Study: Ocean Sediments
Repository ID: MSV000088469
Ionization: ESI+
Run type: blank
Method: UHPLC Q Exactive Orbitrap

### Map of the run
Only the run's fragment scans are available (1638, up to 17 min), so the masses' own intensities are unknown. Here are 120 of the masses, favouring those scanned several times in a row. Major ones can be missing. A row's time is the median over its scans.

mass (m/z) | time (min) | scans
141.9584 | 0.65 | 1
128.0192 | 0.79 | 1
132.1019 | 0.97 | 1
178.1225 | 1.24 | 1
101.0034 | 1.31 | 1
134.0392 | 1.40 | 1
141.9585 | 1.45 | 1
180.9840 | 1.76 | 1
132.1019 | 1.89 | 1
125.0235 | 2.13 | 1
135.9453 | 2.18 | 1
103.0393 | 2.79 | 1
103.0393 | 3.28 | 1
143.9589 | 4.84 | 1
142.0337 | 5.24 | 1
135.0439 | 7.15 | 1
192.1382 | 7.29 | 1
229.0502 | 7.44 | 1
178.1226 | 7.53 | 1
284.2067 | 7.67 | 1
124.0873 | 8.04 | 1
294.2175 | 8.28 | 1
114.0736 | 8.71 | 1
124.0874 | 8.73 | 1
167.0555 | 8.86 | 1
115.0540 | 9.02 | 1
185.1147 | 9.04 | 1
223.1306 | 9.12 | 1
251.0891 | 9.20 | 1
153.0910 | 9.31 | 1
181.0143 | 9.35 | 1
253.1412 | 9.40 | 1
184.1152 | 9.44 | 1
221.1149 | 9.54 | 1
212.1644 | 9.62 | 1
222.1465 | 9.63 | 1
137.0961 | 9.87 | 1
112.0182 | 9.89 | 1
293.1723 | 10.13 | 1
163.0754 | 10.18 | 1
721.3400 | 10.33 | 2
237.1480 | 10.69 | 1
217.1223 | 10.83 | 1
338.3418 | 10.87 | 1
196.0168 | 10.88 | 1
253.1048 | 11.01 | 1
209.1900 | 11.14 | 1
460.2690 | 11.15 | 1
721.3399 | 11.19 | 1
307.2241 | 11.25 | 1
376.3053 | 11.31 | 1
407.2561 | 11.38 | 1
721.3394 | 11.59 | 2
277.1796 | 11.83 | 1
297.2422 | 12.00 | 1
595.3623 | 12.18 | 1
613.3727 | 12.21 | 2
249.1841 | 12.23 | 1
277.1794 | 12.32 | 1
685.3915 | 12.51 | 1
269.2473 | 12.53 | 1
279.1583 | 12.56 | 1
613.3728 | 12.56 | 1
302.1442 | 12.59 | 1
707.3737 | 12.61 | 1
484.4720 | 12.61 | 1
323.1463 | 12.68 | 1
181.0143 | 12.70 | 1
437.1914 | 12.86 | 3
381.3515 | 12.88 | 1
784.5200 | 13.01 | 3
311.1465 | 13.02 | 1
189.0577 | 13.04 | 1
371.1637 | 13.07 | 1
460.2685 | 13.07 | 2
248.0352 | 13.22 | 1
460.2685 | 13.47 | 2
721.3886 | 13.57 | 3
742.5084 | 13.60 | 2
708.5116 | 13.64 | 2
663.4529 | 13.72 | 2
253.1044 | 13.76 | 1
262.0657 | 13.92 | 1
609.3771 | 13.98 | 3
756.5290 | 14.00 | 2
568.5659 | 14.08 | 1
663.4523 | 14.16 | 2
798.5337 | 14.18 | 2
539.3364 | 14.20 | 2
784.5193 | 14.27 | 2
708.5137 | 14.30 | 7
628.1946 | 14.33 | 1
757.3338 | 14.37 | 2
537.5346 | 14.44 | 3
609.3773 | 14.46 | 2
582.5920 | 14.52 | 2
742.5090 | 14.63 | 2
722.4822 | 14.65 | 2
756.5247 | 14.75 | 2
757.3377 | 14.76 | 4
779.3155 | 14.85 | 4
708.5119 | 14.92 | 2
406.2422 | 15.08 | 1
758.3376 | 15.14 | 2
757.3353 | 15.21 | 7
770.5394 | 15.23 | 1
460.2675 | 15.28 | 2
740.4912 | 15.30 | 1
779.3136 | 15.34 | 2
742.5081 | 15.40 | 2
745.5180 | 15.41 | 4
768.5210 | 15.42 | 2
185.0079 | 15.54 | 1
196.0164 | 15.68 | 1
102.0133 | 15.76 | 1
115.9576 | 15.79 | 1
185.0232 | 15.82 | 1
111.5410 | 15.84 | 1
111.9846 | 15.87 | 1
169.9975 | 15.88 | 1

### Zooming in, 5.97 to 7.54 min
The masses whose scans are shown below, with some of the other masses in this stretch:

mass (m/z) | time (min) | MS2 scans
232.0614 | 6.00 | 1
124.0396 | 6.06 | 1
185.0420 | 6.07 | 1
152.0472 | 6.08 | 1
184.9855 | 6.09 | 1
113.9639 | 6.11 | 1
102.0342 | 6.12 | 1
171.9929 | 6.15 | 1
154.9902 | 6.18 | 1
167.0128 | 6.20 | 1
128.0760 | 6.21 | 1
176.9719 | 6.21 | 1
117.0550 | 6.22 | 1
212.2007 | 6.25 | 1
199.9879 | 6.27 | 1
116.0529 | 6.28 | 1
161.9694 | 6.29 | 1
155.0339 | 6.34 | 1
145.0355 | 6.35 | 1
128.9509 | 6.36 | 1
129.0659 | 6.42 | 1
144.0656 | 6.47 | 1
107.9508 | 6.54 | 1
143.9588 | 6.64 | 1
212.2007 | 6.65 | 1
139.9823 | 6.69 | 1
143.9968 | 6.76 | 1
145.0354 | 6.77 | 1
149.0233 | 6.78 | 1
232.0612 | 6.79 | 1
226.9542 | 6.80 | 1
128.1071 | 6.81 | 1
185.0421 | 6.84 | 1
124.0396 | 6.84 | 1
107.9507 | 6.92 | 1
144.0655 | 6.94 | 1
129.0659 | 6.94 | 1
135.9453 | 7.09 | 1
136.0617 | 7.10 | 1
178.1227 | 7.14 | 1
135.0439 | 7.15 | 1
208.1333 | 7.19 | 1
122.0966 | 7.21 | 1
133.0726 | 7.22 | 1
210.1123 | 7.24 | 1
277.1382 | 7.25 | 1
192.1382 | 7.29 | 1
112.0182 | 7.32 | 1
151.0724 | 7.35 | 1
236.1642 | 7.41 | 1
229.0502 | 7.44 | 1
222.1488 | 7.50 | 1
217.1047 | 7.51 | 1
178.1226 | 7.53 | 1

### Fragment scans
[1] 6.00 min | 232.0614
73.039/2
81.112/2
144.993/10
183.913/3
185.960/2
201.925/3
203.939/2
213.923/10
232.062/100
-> The ion is C7H15NNaO4S+.

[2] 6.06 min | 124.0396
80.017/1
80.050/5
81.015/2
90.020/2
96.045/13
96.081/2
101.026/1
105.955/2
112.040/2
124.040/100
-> Losses from the precursor: CO to 96.045, CO2 to 80.050. Ion C6H6NO2+, likely [M+H]+ of C6H5NO2; structure open. Likely class: Pyridines and derivatives.
Candidates for C6H5NO2 [M+H]+, with the chance of each: nicotinic acid, O=C(O)c1cccnc1: 0.15; Isonicotinic acid, O=C(O)c1ccncc1: 0.05; 1,4-dihydrofuro[3,4-b]pyrrol-6-one, O=C1OCc2cc[nH]c21: 0.05; none of these: 0.75

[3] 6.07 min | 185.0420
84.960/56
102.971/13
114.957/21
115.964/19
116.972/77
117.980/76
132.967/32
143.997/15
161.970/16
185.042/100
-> Likely inorganic or metal-containing ion.

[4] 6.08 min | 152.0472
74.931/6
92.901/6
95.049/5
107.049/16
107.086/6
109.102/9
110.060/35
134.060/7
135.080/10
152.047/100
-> By mass alone: 107.049 C7H7O+, 95.049 C6H7O+.

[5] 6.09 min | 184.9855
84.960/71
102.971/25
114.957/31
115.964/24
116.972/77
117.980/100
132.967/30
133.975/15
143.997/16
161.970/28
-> Likely inorganic or metal-containing ion.

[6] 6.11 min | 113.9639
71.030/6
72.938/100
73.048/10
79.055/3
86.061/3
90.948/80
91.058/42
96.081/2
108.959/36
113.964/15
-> Reads as iron adduct ion (FeC2H4NO+).

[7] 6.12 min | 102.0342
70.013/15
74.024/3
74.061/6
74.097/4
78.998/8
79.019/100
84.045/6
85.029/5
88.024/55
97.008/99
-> Not annotated.

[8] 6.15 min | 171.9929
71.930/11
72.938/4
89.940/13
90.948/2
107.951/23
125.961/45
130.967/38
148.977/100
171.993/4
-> Likely inorganic or metal-containing ion.

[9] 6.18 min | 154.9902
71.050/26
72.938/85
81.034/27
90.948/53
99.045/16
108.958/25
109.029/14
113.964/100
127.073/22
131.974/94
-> Likely inorganic or metal-containing ion.

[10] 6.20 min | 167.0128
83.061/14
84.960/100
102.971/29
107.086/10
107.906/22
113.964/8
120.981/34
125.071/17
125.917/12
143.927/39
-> Not annotated.

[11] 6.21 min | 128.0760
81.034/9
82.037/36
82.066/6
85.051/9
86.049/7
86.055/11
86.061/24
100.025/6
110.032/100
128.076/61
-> No confident match or formula.

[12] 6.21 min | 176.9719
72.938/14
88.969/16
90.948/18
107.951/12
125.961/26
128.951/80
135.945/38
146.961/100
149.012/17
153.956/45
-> Likely inorganic or metal-containing ion.

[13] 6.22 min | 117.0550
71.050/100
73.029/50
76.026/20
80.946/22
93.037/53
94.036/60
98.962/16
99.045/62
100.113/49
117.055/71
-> Losses from the precursor: H2O to 99.045, CH2O2 to 71.050. Ion C5H9O3+, likely [M+H]+ of C5H8O3; structure open.

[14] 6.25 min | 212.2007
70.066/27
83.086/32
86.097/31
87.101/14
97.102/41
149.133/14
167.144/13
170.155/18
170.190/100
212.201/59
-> Losses from the precursor: C2H2O to 170.190, C3H6 to 170.155, C2H7N to 167.144. Ion C13H26NO+, likely [M+H]+ of C13H25NO; structure open.
Candidates for C13H25NO [M+H]+, with the chance of each: N-undec-10-enylacetamide, C=CCCCCCCCCCNC(C)=O: 0.13; none of these: 0.87

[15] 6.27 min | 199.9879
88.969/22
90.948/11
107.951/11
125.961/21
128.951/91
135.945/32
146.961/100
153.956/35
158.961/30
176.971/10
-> Likely inorganic or metal-containing ion.

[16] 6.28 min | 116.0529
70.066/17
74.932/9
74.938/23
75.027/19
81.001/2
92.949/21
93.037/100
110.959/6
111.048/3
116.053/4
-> Tentative composition C5H10NS+. This spectrum alone may not be enough to confirm it. Much of the strong signal is not assigned to this ion.

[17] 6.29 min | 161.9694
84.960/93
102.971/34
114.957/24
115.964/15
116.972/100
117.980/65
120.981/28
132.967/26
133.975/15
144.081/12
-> Likely inorganic or metal-containing ion.

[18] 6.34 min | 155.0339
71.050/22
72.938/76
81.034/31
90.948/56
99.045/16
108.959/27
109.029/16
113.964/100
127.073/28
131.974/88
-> Losses from the precursor: CH2O2 to 109.029, C2H2O3 to 81.034. The ion is C7H7O4+. This scan alone may not settle the call. Much of the strong signal is not assigned to this ion.

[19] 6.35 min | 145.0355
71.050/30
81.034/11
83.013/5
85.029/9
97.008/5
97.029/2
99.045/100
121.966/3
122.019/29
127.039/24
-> By mass alone: 99.045 C5H7O2+.

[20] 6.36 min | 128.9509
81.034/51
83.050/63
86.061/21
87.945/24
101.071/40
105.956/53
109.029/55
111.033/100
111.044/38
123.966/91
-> Unassigned.

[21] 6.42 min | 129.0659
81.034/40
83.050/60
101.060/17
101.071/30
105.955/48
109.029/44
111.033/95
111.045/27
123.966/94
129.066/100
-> Losses from the precursor: CO to 101.071. The ion is C5H9N2O2+.

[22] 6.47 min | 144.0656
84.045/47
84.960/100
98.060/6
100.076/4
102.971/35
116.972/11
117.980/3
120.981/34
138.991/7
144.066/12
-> Losses from the precursor: C2H4O2 to 84.045. The ion is C6H10NO3+. Another ion of the same compound would help confirm this. Much of the strong signal is not assigned to this ion.

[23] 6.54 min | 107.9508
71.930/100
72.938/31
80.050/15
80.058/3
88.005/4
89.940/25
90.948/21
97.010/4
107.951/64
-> Likely inorganic or metal-containing ion.

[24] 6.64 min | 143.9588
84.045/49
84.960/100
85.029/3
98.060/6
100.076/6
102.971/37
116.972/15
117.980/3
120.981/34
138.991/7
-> Unknown.

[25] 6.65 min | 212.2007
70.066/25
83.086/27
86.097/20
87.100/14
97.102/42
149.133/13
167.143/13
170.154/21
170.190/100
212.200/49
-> The ion is C13H26NO+.

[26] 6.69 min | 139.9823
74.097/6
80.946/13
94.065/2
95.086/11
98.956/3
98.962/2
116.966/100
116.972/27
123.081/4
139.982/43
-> No annotation.

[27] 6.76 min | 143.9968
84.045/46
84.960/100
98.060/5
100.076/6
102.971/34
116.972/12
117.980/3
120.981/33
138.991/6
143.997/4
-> Unassigned.

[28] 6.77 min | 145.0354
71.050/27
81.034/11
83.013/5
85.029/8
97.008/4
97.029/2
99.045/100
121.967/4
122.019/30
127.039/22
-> Unassigned.

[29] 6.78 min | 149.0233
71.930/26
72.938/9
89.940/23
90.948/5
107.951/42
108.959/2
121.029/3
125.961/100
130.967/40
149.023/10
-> Likely inorganic or metal-containing ion.

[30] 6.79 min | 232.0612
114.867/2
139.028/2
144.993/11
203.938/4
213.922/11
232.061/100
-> Tentative composition C7H15NNaO4S+. This spectrum alone may not be enough to confirm it.

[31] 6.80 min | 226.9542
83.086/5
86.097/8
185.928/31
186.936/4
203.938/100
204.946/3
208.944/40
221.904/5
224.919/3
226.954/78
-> Likely salt cluster ion.

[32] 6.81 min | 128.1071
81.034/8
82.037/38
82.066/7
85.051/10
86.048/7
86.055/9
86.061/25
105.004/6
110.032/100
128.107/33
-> Losses from the precursor: C3H6 to 86.061. Tentative composition C7H14NO+.

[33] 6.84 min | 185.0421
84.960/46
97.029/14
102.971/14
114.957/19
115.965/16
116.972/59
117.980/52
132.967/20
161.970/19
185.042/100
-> Likely inorganic or metal-containing ion.

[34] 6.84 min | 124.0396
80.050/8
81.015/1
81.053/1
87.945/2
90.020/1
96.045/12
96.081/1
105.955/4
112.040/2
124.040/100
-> Losses from the precursor: CO to 96.045, CO2 to 80.050. Ion C6H6NO2+, likely [M+H]+ of C6H5NO2; structure open. Likely class: Pyridines and derivatives.
Candidates for C6H5NO2 [M+H]+, with the chance of each: nicotinic acid, O=C(O)c1cccnc1: 0.15; Isonicotinic acid, O=C(O)c1ccncc1: 0.05; 1,4-dihydrofuro[3,4-b]pyrrol-6-one, O=C1OCc2cc[nH]c21: 0.05; none of these: 0.75

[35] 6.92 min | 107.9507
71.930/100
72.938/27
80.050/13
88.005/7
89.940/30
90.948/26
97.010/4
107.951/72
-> Likely inorganic or metal-containing ion.

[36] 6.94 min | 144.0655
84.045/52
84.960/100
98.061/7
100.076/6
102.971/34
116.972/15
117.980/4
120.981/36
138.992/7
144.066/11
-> Losses from the precursor: C2H4O2 to 84.045. The ion is C6H10NO3+. Another ion of the same compound would help confirm this. Much of the strong signal is not assigned to this ion.

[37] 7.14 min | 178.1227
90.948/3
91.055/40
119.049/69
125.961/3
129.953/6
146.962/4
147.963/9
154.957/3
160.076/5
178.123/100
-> The ion is C11H16NO+.
Candidates for C11H16NO [M]+, with the chance of each: trimethyl(phenacyl)azanium, C[N+](C)(C)CC(=O)c1ccccc1: 0.51; none of these: 0.49

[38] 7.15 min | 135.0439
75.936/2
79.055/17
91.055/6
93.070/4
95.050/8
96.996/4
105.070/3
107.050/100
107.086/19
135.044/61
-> The ion is C8H7O2+.

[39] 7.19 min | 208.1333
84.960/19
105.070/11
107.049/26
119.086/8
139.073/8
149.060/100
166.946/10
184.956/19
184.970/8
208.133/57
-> The ion is C12H18NO2+.
Candidates, with the chance of each: C[N+](C)(C)Cc1ccc(CC(=O)O)cc1 as [M]+ (in silico): 0.10; Phenylalanine betaine, C[N+](C)(C)C(Cc1ccccc1)C(=O)[O-] as [M]+: 0.05; none of these: 0.85

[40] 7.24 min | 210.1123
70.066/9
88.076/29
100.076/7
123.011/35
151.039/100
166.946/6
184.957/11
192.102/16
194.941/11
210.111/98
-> The ion is C11H16NO3+.

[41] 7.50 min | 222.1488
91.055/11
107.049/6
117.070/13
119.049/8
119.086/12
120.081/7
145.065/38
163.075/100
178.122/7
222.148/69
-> The ion is C13H20NO2+.

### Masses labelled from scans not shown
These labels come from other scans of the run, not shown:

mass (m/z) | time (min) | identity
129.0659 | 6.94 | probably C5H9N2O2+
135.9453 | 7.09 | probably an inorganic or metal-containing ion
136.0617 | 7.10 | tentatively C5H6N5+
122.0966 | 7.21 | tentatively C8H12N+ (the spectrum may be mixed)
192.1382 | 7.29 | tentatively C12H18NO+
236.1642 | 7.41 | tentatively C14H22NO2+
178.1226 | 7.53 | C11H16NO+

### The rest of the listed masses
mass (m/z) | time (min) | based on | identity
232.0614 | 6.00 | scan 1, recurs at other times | probably C7H15NNaO4S+ (perhaps background, or a peak's tail)
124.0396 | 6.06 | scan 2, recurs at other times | probably C6H5NO2 [M+H]+ (perhaps background, or a peak's tail)
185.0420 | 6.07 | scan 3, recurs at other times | probably an inorganic or metal-containing ion (perhaps background, or a peak's tail)
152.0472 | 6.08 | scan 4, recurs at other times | no label (perhaps background, or a peak's tail)
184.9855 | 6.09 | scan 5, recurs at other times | probably an inorganic or metal-containing ion (perhaps background, or a peak's tail)
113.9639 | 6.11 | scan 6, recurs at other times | probably an iron adduct ion (perhaps background, or a peak's tail)
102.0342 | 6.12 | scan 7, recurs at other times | no label (perhaps background, or a peak's tail)
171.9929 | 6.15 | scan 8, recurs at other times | probably an inorganic or metal-containing ion (perhaps background, or a peak's tail)
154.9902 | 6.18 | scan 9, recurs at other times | probably an inorganic or metal-containing ion (perhaps background, or a peak's tail)
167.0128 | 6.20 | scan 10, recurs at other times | no label (perhaps background, or a peak's tail)
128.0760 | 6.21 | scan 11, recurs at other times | no label (perhaps background, or a peak's tail)
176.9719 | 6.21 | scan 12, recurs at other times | probably an inorganic or metal-containing ion (perhaps background, or a peak's tail)
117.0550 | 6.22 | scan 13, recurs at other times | probably C5H8O3 [M+H]+ (perhaps background, or a peak's tail)
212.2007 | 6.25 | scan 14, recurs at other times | probably C13H25NO [M+H]+ (perhaps background, or a peak's tail)
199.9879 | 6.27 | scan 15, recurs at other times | probably an inorganic or metal-containing ion (perhaps background, or a peak's tail)
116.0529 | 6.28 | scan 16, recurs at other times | tentatively C5H10NS+ (the spectrum may be mixed) (perhaps background, or a peak's tail)
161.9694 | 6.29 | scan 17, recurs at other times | probably an inorganic or metal-containing ion (perhaps background, or a peak's tail)
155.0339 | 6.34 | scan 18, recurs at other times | probably C7H7O4+ (the spectrum may be mixed) (perhaps background, or a peak's tail)
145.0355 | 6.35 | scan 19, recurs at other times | no label (perhaps background, or a peak's tail)
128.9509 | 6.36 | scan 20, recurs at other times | no label (perhaps background, or a peak's tail)
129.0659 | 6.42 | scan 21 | probably C5H9N2O2+
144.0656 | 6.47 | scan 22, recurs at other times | probably C6H10NO3+ (the spectrum may be mixed) (perhaps background, or a peak's tail)
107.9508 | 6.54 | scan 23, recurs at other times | probably an inorganic or metal-containing ion (perhaps background, or a peak's tail)
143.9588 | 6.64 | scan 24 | no label
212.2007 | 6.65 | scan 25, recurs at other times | C13H26NO+ (perhaps background, or a peak's tail)
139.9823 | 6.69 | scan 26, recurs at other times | no label (perhaps background, or a peak's tail)
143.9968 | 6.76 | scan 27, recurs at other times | no label (perhaps background, or a peak's tail)
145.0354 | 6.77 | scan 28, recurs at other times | no label (perhaps background, or a peak's tail)
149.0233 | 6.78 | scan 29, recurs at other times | probably an inorganic or metal-containing ion (perhaps background, or a peak's tail)
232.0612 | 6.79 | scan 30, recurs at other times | tentatively C7H15NNaO4S+ (perhaps background, or a peak's tail)
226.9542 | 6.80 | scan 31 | probably a salt cluster ion
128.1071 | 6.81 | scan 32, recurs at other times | tentatively C7H14NO+ (perhaps background, or a peak's tail)
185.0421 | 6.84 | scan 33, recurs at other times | probably an inorganic or metal-containing ion (perhaps background, or a peak's tail)
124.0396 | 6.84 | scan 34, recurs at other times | probably C6H5NO2 [M+H]+ (perhaps background, or a peak's tail)
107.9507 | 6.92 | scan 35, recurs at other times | probably an inorganic or metal-containing ion (perhaps background, or a peak's tail)
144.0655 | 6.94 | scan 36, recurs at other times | probably C6H10NO3+ (the spectrum may be mixed) (perhaps background, or a peak's tail)
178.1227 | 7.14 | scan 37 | C11H16NO+
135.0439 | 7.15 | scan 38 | C8H7O2+
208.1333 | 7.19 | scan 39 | C12H18NO2+
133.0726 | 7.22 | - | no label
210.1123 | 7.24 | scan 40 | C11H16NO3+
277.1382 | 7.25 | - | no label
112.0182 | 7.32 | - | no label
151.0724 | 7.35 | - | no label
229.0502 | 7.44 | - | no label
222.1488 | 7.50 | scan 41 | C13H20NO2+
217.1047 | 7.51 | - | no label